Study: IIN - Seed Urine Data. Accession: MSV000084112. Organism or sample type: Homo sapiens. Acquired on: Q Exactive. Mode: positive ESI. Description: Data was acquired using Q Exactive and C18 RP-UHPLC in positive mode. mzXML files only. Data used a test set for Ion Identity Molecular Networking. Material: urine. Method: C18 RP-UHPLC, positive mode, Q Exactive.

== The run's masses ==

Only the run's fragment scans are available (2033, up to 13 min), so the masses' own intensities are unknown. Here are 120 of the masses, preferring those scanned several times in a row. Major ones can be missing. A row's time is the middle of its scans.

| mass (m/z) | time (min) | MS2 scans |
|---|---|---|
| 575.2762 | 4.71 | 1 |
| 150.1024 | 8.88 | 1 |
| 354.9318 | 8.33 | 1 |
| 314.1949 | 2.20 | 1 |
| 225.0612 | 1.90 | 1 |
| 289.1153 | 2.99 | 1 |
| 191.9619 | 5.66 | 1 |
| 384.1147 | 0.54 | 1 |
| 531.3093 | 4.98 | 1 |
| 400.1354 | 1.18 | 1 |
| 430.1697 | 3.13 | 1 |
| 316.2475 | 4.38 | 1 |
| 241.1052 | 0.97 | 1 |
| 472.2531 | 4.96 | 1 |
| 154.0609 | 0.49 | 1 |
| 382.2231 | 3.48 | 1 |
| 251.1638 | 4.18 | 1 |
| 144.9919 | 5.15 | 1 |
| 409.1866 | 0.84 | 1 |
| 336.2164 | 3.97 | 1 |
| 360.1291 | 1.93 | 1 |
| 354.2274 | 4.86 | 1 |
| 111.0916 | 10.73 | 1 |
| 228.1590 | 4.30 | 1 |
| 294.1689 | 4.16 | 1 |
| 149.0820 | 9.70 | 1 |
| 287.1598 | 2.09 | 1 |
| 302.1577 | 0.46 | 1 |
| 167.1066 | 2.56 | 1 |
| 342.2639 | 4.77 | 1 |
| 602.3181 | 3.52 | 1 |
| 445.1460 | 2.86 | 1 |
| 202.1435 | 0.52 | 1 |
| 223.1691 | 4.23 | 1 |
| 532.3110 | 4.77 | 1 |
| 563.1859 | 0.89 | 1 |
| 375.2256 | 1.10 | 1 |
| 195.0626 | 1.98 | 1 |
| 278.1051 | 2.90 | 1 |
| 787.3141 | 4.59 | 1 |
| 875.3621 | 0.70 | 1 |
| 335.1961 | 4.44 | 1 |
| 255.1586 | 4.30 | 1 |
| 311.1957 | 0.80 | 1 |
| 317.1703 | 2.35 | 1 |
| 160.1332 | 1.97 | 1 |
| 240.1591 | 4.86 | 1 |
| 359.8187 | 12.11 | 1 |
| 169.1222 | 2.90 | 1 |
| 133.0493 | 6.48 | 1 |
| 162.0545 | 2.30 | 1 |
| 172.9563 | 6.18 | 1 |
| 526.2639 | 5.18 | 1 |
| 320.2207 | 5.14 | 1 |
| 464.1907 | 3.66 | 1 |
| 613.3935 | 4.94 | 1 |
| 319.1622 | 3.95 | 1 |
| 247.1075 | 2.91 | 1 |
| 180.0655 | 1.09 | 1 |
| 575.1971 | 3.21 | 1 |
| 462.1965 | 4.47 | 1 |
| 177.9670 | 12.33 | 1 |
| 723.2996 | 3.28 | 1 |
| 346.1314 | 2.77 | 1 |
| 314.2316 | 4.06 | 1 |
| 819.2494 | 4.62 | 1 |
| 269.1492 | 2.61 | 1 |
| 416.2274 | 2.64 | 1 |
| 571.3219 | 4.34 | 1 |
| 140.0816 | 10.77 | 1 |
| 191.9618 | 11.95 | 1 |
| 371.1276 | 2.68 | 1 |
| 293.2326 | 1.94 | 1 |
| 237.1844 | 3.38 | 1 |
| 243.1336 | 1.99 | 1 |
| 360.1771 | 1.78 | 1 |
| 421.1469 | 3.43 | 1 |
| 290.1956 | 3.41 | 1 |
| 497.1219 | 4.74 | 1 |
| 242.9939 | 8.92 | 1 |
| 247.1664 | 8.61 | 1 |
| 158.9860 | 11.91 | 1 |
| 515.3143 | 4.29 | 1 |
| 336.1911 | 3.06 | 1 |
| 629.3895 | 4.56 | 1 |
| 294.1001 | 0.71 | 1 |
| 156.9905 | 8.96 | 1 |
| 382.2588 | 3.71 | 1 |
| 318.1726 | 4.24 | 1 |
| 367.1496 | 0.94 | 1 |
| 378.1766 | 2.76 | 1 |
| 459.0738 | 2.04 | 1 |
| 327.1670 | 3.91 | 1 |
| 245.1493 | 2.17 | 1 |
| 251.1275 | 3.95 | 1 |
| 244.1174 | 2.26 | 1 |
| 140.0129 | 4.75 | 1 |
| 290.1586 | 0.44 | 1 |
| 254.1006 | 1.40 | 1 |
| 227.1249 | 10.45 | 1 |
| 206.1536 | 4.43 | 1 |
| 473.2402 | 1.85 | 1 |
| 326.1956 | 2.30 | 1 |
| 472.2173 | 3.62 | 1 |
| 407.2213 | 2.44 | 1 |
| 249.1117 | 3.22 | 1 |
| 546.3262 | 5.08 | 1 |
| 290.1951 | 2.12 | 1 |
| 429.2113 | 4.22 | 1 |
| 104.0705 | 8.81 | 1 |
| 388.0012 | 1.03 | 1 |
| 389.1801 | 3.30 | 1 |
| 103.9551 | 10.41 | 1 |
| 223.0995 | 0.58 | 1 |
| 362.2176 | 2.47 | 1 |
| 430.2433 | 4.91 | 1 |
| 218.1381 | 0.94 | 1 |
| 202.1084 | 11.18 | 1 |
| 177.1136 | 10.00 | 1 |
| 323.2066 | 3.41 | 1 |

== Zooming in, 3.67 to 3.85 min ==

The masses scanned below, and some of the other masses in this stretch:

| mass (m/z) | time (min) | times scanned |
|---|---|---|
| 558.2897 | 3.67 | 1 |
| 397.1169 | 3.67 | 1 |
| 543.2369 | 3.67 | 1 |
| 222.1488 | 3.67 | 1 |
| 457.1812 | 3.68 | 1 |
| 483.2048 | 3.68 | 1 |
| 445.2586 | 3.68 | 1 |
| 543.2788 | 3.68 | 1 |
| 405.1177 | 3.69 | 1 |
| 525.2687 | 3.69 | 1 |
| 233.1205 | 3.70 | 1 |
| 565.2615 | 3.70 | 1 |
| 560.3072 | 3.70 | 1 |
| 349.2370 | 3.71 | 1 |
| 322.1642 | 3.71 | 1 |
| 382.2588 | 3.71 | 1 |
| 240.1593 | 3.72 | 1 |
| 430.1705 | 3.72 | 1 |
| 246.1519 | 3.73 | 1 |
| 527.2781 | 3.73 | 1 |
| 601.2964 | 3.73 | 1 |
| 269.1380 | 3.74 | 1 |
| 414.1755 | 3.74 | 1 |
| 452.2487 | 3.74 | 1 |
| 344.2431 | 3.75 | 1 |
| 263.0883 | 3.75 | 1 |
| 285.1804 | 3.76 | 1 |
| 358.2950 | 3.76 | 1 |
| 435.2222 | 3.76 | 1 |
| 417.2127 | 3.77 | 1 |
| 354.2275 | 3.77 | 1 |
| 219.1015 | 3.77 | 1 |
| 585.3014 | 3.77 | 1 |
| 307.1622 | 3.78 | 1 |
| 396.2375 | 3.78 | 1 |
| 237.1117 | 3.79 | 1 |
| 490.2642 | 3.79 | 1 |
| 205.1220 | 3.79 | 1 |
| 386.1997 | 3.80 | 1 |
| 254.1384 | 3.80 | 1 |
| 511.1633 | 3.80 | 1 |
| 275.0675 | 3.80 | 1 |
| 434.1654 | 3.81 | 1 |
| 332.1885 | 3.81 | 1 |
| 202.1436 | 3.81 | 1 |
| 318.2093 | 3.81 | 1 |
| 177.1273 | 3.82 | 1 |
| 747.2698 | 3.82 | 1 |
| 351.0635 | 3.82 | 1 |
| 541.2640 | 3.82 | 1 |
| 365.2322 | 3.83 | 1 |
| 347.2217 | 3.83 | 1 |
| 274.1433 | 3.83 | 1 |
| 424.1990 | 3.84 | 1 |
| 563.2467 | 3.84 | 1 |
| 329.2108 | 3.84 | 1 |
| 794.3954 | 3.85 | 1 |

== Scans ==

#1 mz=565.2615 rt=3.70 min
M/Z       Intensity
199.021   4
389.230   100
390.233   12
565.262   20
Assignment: Ion C27H42NaO11+, likely [M+Na]+ of C27H42O11; structure open. Class: Steroids and steroid derivatives.
Peak assignments: 199.021 C6H8NaO6+ | 389.230 C21H34NaO5+ | 565.262 precursor
Chance of each structure for C27H42O11 [M+Na]+: Cortolone-3-glucuronide, CC12CC(OC3OC(C(=O)O)C(O)C(O)C3O)CCC1CCC1C2C(=O)CC2(C)C1CCC2(O)C(O)CO: 21% | CC12CCC(O)CC1CCC1C2C(O)CC2(C)C1CCC2(O)C(=O)COC1OC(C(=O)O)C(O)C(O)C1O: 11% | CC12CCC(OC3OC(C(=O)O)C(O)C(O)C3O)CC1CCC1C2C(O)CC2(C)C1CCC2(O)C(=O)CO: 8% | CC12CC(=O)C(OC3OC(C(=O)O)C(O)C(O)C3O)CC1CCC1C2C(O)CC2(C)C1CCC2(O)CCO: 5% | not listed: 55%

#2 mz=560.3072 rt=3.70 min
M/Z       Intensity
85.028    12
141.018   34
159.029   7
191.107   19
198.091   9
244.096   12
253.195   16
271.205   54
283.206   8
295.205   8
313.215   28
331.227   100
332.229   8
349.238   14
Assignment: Comes out with scan 1, and together they fit one molecule, C27H42O11, as [M+Na]+ there and [M+NH4]+ here. [M+NH4]+ of C27H42O11; a weak lead is Cortolone-3-glucuronide, CC12CC(OC3OC(C(=O)O)C(O)C(O)C3O)CCC1CCC1C2C(=O)CC2(C)C1CCC2(O)C(O)CO or something close to it. Class: Steroids and steroid derivatives.
Peak assignments: 85.028 C4H5O2+ | 141.018 C6H5O4+ | 159.029 C6H7O5+ | 191.107 C12H15O2+ | 198.091 C13H12NO+ | 244.096 C14H14NO3+ | 253.195 C19H25+ | 271.205 C19H27O+ | 283.206 C20H27O+ | 295.205 C21H27O+ | 331.227 C21H31O3+ | 349.238 C21H33O4+
Chance of each structure for C27H42O11 [M+NH4]+: Cortolone-3-glucuronide, CC12CC(OC3OC(C(=O)O)C(O)C(O)C3O)CCC1CCC1C2C(=O)CC2(C)C1CCC2(O)C(O)CO: 44% | CC12CCC(OC3OC(C(=O)O)C(O)C(O)C3O)CC1CCC1C2C(=O)CC2(C)C1CCC2(O)C(O)CO: 18% | not listed: 38%

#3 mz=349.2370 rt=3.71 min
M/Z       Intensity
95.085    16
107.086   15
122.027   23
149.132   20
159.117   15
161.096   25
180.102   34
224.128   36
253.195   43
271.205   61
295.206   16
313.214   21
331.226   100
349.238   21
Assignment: The ion is C21H33O4+. Class: Steroids and steroid derivatives. Possibly formed in the source.
Peak assignments: 95.085 C7H11+ | 107.086 C8H11+ | 149.132 C11H17+ | 159.117 C12H15+ | 161.096 C11H13O+ | 253.195 C19H25+ | 271.205 C19H27O+ | 295.206 C21H27O+ | 331.226 C21H31O3+ | 349.238 precursor

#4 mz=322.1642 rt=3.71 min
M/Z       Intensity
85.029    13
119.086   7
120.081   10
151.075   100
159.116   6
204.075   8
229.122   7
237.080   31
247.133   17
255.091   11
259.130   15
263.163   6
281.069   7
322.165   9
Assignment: The ion is C17H24NO5+. Class: Carboxylic acids and derivatives.
Peak assignments: 85.029 C4H5O2+ | 119.086 C9H11+ | 120.081 C8H10N+ | 151.075 C9H11O2+ | 159.116 C12H15+ | 229.122 C15H17O2+ | 247.133 C15H19O3+ | 263.163 C16H23O3+ | 322.165 precursor

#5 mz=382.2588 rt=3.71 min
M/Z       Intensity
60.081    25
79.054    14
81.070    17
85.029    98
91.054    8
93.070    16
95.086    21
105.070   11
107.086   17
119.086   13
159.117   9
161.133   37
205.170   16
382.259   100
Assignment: [M+H]+ of CAR 14:3;O, C21H35NO5 (rule-based lipid annotation).
Peak assignments: 60.081 C3H10N+ | 79.054 C6H7+ | 81.070 C6H9+ | 85.029 C4H5O2+ | 91.054 C7H7+ | 93.070 C7H9+ | 95.086 C7H11+ | 105.070 C8H9+ | 107.086 C8H11+ | 119.086 C9H11+ | 159.117 C12H15+ | 161.133 C12H17+ | 382.259 precursor

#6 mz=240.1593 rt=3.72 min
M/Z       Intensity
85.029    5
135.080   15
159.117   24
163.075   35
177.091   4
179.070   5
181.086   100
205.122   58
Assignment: The ion is C13H22NO3+.
Peak assignments: 85.029 C4H5O2+ | 135.080 C9H11O+ | 159.117 C12H15+ | 163.075 C10H11O2+ | 177.091 C11H13O2+ | 181.086 C10H13O3+ | 205.122 C13H17O2+

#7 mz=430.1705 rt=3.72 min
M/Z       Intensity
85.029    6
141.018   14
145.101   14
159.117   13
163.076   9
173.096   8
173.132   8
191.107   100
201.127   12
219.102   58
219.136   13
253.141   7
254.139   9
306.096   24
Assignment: Ion C19H28NO10+, likely [M+NH4]+ of C19H24O10; structure open.
Peak assignments: 85.029 C4H5O2+ | 141.018 C6H5O4+ | 145.101 C11H13+ | 159.117 C12H15+ | 163.076 C10H11O2+ | 173.096 C12H13O+ | 173.132 C13H17+ | 191.107 C12H15O2+ | 201.127 C14H17O+ | 219.102 C13H15O3+ | 254.139 C13H20NO4+
Chance of each structure for C19H24O10 [M+NH4]+: CC(Cc1ccc(C(C)C(=O)OC2OC(C(=O)O)C(O)C(O)C2O)cc1)C(=O)O: 34% | CC(Cc1ccc(C(C)C(=O)O)cc1)C(=O)OC1OC(C(=O)O)C(O)C(O)C1O (in silico): 4% | not listed: 62%

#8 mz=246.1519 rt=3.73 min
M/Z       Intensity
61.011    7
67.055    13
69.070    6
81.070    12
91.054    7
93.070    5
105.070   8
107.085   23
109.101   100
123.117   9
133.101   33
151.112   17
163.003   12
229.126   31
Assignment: The ion is C12H24NO2S+.
Peak assignments: 61.011 C2H5S+ | 67.055 C5H7+ | 69.070 C5H9+ | 81.070 C6H9+ | 91.054 C7H7+ | 93.070 C7H9+ | 105.070 C8H9+ | 107.085 C8H11+ | 109.101 C8H13+ | 123.117 C9H15+ | 133.101 C10H13+ | 151.112 C10H15O+ | 229.126 C12H21O2S+

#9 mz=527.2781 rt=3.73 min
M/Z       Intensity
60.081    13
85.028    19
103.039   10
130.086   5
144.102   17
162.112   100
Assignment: Candidate ion formulas, none certain: C26H43N2O7S+, score 0.51. Assuming C26H43N2O7S+: assigned ions: 162.112 C7H16NO3+, 144.102 C7H14NO2+, 130.086 C6H12NO2+, 103.039 C4H7O3+, 85.028 C4H5O2+, 60.081 C3H10N+.

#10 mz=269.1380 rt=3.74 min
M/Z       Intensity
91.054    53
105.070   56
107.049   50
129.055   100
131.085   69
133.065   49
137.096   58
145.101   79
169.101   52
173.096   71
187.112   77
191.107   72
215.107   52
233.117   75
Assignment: The ion is C14H21O5+.
Peak assignments: 91.054 C7H7+ | 105.070 C8H9+ | 107.049 C7H7O+ | 129.055 C6H9O3+ | 131.085 C10H11+ | 133.065 C9H9O+ | 137.096 C9H13O+ | 145.101 C11H13+ | 169.101 C13H13+ | 173.096 C12H13O+ | 187.112 C13H15O+ | 191.107 C12H15O2+ | 215.107 C14H15O2+ | 233.117 C14H17O3+

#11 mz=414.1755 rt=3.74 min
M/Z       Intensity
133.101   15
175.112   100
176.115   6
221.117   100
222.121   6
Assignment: Ion C19H28NO9+, likely [M+NH4]+ of C19H24O9; structure open. Class: Organooxygen compounds.
Peak assignments: 133.101 C10H13+ | 175.112 C12H15O+ | 221.117 C13H17O3+
Chance of each structure for C19H24O9 [M+NH4]+: CC(C)C(=O)c1ccc(C(C)C(=O)OC2OC(C(=O)O)C(O)C(O)C2O)cc1 (in silico): 12% | not listed: 88%

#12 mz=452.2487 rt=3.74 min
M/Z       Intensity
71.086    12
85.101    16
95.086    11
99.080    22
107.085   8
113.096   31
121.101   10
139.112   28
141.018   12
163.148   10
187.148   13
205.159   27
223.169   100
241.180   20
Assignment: Ion C20H38NO10+, likely [M+NH4]+ of C20H34O10; structure open.
Peak assignments: 71.086 C5H11+ | 85.101 C6H13+ | 95.086 C7H11+ | 99.080 C6H11O+ | 107.085 C8H11+ | 113.096 C7H13O+ | 121.101 C9H13+ | 139.112 C9H15O+ | 141.018 C6H5O4+ | 163.148 C12H19+ | 187.148 C14H19+ | 205.159 C14H21O+ | 223.169 C14H23O2+ | 241.180 C14H25O3+

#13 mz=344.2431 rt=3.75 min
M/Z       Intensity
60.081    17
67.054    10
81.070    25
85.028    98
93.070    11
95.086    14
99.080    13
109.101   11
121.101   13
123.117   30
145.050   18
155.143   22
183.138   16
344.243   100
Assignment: Lipid: CAR 11:1;O (C18H33NO5, [M+H]+).
Peak assignments: 60.081 C3H10N+ | 67.054 C5H7+ | 81.070 C6H9+ | 85.028 C4H5O2+ | 93.070 C7H9+ | 95.086 C7H11+ | 99.080 C6H11O+ | 109.101 C8H13+ | 121.101 C9H13+ | 123.117 C9H15+ | 145.050 C6H9O4+ | 155.143 C10H19O+ | 183.138 C11H19O2+ | 344.243 precursor

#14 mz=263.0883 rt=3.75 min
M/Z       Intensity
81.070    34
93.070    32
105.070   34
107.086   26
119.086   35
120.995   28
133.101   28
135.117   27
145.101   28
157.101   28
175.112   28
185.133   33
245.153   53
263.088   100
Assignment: Tentative composition C12H16NaO5+.
Peak assignments: 81.070 C6H9+ | 93.070 C7H9+ | 105.070 C8H9+ | 107.086 C8H11+ | 119.086 C9H11+ | 133.101 C10H13+ | 135.117 C10H15+ | 145.101 C11H13+ | 263.088 precursor

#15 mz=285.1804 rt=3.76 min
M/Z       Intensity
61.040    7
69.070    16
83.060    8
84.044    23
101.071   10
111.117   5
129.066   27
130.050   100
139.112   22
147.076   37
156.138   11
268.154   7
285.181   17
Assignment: The ion is C14H25N2O4+. Class: Carboxylic acids and derivatives.
Peak assignments: 69.070 C5H9+ | 83.060 C4H7N2+ | 84.044 C4H6NO+ | 101.071 C4H9N2O+ | 111.117 C8H15+ | 129.066 C5H9N2O2+ | 130.050 C5H8NO3+ | 139.112 C9H15O+ | 147.076 C5H11N2O3+ | 156.138 C9H18NO+ | 268.154 C14H22NO4+ | 285.181 precursor

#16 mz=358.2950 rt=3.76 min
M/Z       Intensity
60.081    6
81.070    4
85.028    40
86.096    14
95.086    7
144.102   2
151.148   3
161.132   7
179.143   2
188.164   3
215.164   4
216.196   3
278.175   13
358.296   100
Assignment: The ion is C20H40NO4+. Class: Fatty Acyls.
Peak assignments: 60.081 C3H10N+ | 81.070 C6H9+ | 85.028 C4H5O2+ | 86.096 C5H12N+ | 95.086 C7H11+ | 144.102 C7H14NO2+ | 151.148 C11H19+ | 161.132 C12H17+ | 179.143 C12H19O+ | 188.164 C10H22NO2+ | 215.164 C12H23O3+ | 216.196 C12H26NO2+ | 358.296 precursor

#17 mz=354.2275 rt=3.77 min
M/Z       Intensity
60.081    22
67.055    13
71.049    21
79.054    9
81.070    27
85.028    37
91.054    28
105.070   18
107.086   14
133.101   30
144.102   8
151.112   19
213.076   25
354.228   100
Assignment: [M+H]+ of CAR 12:3;O, C19H31NO5 (rule-based lipid annotation).
Peak assignments: 60.081 C3H10N+ | 67.055 C5H7+ | 71.049 C4H7O+ | 79.054 C6H7+ | 81.070 C6H9+ | 85.028 C4H5O2+ | 91.054 C7H7+ | 105.070 C8H9+ | 107.086 C8H11+ | 133.101 C10H13+ | 144.102 C7H14NO2+ | 151.112 C10H15O+ | 213.076 C10H13O5+ | 354.228 precursor

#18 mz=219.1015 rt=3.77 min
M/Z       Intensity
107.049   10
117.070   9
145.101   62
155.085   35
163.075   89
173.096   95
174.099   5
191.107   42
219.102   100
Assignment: The ion is C13H15O3+. Class: Phenylpropanoic acids.
Peak assignments: 107.049 C7H7O+ | 117.070 C9H9+ | 145.101 C11H13+ | 155.085 C12H11+ | 163.075 C10H11O2+ | 173.096 C12H13O+ | 191.107 C12H15O2+ | 219.102 precursor

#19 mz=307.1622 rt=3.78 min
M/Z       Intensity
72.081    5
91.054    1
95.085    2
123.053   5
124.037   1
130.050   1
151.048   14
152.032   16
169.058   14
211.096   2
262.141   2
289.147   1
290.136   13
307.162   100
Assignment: Level 3: related to the [M+Na]+ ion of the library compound, CCCC(=O)NC(CCC(N)=O)C(=O)O, with +C5H8 (+68.0626 Da). 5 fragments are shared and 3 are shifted. That gives C14H24N2O4 ([M+Na]+). The formula is firmer than the structure.
Peak assignments: 123.053 C4H8N2NaO+ | 124.037 C4H7NNaO2+ | 151.048 C5H8N2NaO2+ | 152.032 C5H7NNaO3+ | 169.058 C5H10N2NaO3+ | 262.141 C13H21NNaO3+ | 290.136 C14H21NNaO4+ | 307.162 precursor

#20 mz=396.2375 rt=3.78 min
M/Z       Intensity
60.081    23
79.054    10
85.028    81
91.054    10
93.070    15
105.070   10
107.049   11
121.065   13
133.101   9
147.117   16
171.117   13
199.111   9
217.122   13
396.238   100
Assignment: Fragments are those of a acylcarnitine. Mass fits CAR 14:4;O2, C21H33NO6, as [M+H]+.
Peak assignments: 60.081 C3H10N+ | 79.054 C6H7+ | 85.028 C4H5O2+ | 91.054 C7H7+ | 93.070 C7H9+ | 105.070 C8H9+ | 107.049 C7H7O+ | 121.065 C8H9O+ | 133.101 C10H13+ | 147.117 C11H15+ | 171.117 C13H15+ | 199.111 C14H15O+ | 217.122 C14H17O2+ | 396.238 precursor

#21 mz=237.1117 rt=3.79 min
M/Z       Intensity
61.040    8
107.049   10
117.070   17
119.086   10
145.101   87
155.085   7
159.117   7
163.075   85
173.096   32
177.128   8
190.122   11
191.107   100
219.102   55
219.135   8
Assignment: Ion C13H17O4+, likely [M+H]+ of C13H16O4; structure open.
Peak assignments: 107.049 C7H7O+ | 117.070 C9H9+ | 119.086 C9H11+ | 145.101 C11H13+ | 155.085 C12H11+ | 159.117 C12H15+ | 163.075 C10H11O2+ | 173.096 C12H13O+ | 191.107 C12H15O2+ | 219.102 C13H15O3+

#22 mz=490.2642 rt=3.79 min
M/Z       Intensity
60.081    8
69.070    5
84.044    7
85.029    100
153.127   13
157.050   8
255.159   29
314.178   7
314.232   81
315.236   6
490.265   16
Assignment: Tentative composition C23H40NO10+.
Peak assignments: 60.081 C3H10N+ | 69.070 C5H9+ | 84.044 C4H6NO+ | 85.029 C4H5O2+ | 153.127 C10H17O+ | 157.050 C7H9O4+ | 255.159 C14H23O4+ | 314.232 C17H32NO4+ | 490.265 precursor

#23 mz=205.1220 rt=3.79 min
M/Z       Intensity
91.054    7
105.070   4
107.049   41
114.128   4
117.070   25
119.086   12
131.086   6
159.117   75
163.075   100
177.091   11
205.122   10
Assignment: The ion is C13H17O2+. Class: Phenylpropanoic acids.
Peak assignments: 91.054 C7H7+ | 105.070 C8H9+ | 107.049 C7H7O+ | 117.070 C9H9+ | 119.086 C9H11+ | 131.086 C10H11+ | 159.117 C12H15+ | 163.075 C10H11O2+ | 177.091 C11H13O2+ | 205.122 precursor

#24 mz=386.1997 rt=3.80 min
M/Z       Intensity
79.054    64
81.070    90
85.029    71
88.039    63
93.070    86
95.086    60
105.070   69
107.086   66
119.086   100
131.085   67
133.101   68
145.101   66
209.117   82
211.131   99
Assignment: Ion C19H32NO5S+, likely [M+H]+ of C19H31NO5S; structure open.
Peak assignments: 79.054 C6H7+ | 81.070 C6H9+ | 85.029 C4H5O2+ | 88.039 C3H6NO2+ | 93.070 C7H9+ | 95.086 C7H11+ | 105.070 C8H9+ | 107.086 C8H11+ | 119.086 C9H11+ | 131.085 C10H11+ | 133.101 C10H13+ | 145.101 C11H13+ | 209.117 C12H17O3+
Chance of each structure for C19H31NO5S [M+H]+: CC1CCCC=CC2CCCC2C(O)C(SCC(N)C(=O)O)CC(=O)O1 (in silico): 15% | not listed: 85%

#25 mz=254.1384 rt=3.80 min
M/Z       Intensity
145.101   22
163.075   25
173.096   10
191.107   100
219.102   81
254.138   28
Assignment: Best structure, with high confidence: Ibuprofen carboxy acid, CC(Cc1ccc(C(C)C(=O)O)cc1)C(=O)O (C13H16O4, [M+NH4]+). Class: Phenylpropanoic acids.
Peak assignments: 145.101 C11H13+ | 163.075 C10H11O2+ | 173.096 C12H13O+ | 191.107 C12H15O2+ | 219.102 C13H15O3+ | 254.138 precursor
Chance of each structure for C13H16O4 [M+NH4]+: Ibuprofen carboxy acid, CC(Cc1ccc(C(C)C(=O)O)cc1)C(=O)O: 92% | not listed: 8%

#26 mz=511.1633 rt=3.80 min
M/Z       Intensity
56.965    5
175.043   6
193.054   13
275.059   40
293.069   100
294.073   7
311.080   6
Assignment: Candidate ion formulas, none certain: C24H33O8P2+, score 0.17.

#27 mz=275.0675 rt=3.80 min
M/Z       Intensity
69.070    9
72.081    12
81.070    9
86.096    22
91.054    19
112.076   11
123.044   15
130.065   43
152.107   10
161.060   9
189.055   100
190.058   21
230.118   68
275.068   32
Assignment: Appears at about the same time as scan 21, and the two masses fit one molecule, C13H16O4, as [M+H]+ there and [M+K]+ here. Going by this scan only: Fragments with one fitting formula: 130.065 C9H8N+, 123.044 C7H7O2+, 91.054 C7H7+, 81.070 C6H9+, 72.081 C4H10N+, 69.070 C5H9+. Possible markers: 130.065 (indole methylene), 91.054 (benzyl or tropylium).

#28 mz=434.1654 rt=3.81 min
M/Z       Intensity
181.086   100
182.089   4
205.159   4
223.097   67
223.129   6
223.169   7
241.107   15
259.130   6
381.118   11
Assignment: Ion C18H28NO11+, likely [M+NH4]+ of C18H24O11; structure open.
Peak assignments: 181.086 C10H13O3+ | 205.159 C14H21O+ | 223.097 C12H15O4+ | 223.169 C14H23O2+ | 241.107 C12H17O5+ | 381.118 C18H21O9+

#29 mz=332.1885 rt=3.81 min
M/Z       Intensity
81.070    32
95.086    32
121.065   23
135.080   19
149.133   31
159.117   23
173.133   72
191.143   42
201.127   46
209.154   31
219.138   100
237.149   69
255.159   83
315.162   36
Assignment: The ion is C16H30NO4S+.
Peak assignments: 81.070 C6H9+ | 95.086 C7H11+ | 121.065 C8H9O+ | 135.080 C9H11O+ | 149.133 C11H17+ | 159.117 C12H15+ | 173.133 C13H17+ | 191.143 C13H19O+ | 201.127 C14H17O+ | 209.154 C13H21O2+ | 219.138 C14H19O2+ | 237.149 C14H21O3+ | 255.159 C14H23O4+ | 315.162 C16H27O4S+

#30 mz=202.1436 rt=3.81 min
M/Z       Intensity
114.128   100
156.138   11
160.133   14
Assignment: Likely N-Acetylaminooctanoic acid, CCCCCCC(NC(C)=O)C(=O)O (C10H19NO3, [M+H]+). Class: Carboxylic acids and derivatives.
Peak assignments: 114.128 C7H16N+ | 156.138 C9H18NO+ | 160.133 C8H18NO2+
Chance of each structure for C10H19NO3 [M+H]+: N-Acetylaminooctanoic acid, CCCCCCC(NC(C)=O)C(=O)O: 73% | not listed: 27%

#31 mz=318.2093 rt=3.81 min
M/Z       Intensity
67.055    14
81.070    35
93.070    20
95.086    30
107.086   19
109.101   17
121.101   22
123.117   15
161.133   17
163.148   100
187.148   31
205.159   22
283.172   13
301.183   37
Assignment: Ion C16H32NO3S+, likely [M+NH4]+ of C16H28O3S; structure open.
Peak assignments: 67.055 C5H7+ | 81.070 C6H9+ | 93.070 C7H9+ | 95.086 C7H11+ | 107.086 C8H11+ | 109.101 C8H13+ | 121.101 C9H13+ | 123.117 C9H15+ | 161.133 C12H17+ | 163.148 C12H19+ | 187.148 C14H19+ | 205.159 C14H21O+ | 283.172 C16H27O2S+ | 301.183 C16H29O3S+

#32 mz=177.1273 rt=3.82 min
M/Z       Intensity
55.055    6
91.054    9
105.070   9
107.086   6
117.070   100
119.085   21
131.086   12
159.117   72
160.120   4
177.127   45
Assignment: The ion is C12H17O+.
Peak assignments: 55.055 C4H7+ | 91.054 C7H7+ | 105.070 C8H9+ | 107.086 C8H11+ | 117.070 C9H9+ | 119.085 C9H11+ | 131.086 C10H11+ | 159.117 C12H15+ | 177.127 precursor

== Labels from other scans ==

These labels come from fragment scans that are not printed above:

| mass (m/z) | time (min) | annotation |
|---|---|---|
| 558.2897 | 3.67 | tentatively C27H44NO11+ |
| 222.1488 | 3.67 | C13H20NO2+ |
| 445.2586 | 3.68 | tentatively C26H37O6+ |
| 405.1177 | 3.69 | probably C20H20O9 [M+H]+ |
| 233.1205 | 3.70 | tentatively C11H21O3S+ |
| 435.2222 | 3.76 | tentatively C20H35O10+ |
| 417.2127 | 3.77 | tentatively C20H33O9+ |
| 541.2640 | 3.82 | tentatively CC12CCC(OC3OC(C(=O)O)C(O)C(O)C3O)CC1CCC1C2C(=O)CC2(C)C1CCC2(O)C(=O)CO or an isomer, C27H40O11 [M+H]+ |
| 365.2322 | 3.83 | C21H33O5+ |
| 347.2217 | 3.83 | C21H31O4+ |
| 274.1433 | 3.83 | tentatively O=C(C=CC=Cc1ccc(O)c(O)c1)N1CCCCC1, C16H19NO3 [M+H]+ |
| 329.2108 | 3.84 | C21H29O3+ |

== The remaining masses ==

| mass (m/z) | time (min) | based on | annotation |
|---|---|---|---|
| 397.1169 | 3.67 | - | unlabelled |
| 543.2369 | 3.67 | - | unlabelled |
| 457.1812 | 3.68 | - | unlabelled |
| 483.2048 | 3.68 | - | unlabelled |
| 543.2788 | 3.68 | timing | probably [M+H]+ of the molecule that gives 560.3072 (tentatively Cortolone-3-glucuronide or an isomer) |
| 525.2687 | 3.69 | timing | probably [M+H-H2O]+ of the molecule that gives 560.3072 (tentatively Cortolone-3-glucuronide or an isomer) |
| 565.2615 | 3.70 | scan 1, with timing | probably [M+Na]+ of the molecule that gives 560.3072 (tentatively Cortolone-3-glucuronide or an isomer) |
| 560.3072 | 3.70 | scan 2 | tentatively Cortolone-3-glucuronide or an isomer, C27H42O11 [M+NH4]+ |
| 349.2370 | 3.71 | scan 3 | C21H33O4+ |
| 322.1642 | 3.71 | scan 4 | C17H24NO5+ |
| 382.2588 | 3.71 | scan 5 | CAR 14:3;O, C21H35NO5 [M+H]+ |
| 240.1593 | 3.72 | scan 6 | C13H22NO3+ |
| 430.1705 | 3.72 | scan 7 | probably C19H24O10 [M+NH4]+ |
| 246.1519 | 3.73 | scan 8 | C12H24NO2S+ |
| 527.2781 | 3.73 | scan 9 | unlabelled |
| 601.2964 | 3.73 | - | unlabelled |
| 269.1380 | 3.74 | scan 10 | C14H21O5+ |
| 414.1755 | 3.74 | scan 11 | probably C19H24O9 [M+NH4]+ |
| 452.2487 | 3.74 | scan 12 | probably C20H34O10 [M+NH4]+ |
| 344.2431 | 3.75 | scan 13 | CAR 11:1;O, C18H33NO5 [M+H]+ |
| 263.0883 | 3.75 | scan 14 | tentatively C12H16NaO5+ |
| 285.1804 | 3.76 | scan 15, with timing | probably [M+H]+ of the molecule that gives 307.1622 (C14H24N2O4) |
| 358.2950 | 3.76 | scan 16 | C20H40NO4+ |
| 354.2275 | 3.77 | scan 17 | CAR 12:3;O, C19H31NO5 [M+H]+ |
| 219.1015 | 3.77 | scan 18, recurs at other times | C13H15O3+ (perhaps background, or a peak's tail) |
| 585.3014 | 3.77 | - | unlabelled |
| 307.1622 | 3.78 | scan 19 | probably C14H24N2O4 [M+Na]+ |
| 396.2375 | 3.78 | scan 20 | CAR 14:4;O2, C21H33NO6 [M+H]+ |
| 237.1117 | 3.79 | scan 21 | probably C13H16O4 [M+H]+ |
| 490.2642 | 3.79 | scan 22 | tentatively C23H40NO10+ |
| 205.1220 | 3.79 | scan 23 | C13H17O2+ |
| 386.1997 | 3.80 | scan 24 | probably C19H31NO5S [M+H]+ |
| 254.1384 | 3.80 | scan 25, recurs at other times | Ibuprofen carboxy acid, C13H16O4 [M+NH4]+ (perhaps background, or a peak's tail) |
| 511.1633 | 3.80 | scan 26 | unlabelled |
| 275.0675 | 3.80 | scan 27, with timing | probably [M+K]+ of the molecule that gives 237.1117 (C13H16O4) |
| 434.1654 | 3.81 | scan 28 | probably C18H24O11 [M+NH4]+ |
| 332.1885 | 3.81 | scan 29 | C16H30NO4S+ |
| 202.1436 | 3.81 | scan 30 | likely N-Acetylaminooctanoic acid, C10H19NO3 [M+H]+ |
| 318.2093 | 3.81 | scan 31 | probably C16H28O3S [M+NH4]+ |
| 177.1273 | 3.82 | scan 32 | C12H17O+ |
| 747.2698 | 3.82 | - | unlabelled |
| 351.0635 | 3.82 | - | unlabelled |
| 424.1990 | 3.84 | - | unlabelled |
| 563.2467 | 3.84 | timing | probably [M+Na]+ of the molecule that gives 541.2640 (C27H40O11) |
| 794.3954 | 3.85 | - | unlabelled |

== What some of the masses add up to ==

- At 3.70 min, 4 masses probably come from one molecule, tentatively Cortolone-3-glucuronide or an isomer (C27H42O11): 560.3072 [M+NH4]+, 543.2788 [M+H]+, 565.2615 [M+Na]+ and 525.2687 [M+H-H2O]+.
- At 3.78 min, 2 masses probably come from one molecule, C14H24N2O4: 307.1622 [M+Na]+ and 285.1804 [M+H]+.
- At 3.79 min, 2 masses probably come from one molecule, C13H16O4: 237.1117 [M+H]+ and 275.0675 [M+K]+.
- At 3.82 min, 2 masses probably come from one molecule, tentatively CC12CCC(OC3OC(C(=O)O)C(O)C(O)C3O)CC1CCC1C2C(=O)CC2(C)C1CCC2(O)C(=O)CO or an isomer (C27H40O11): 541.2640 [M+H]+ and 563.2467 [M+Na]+.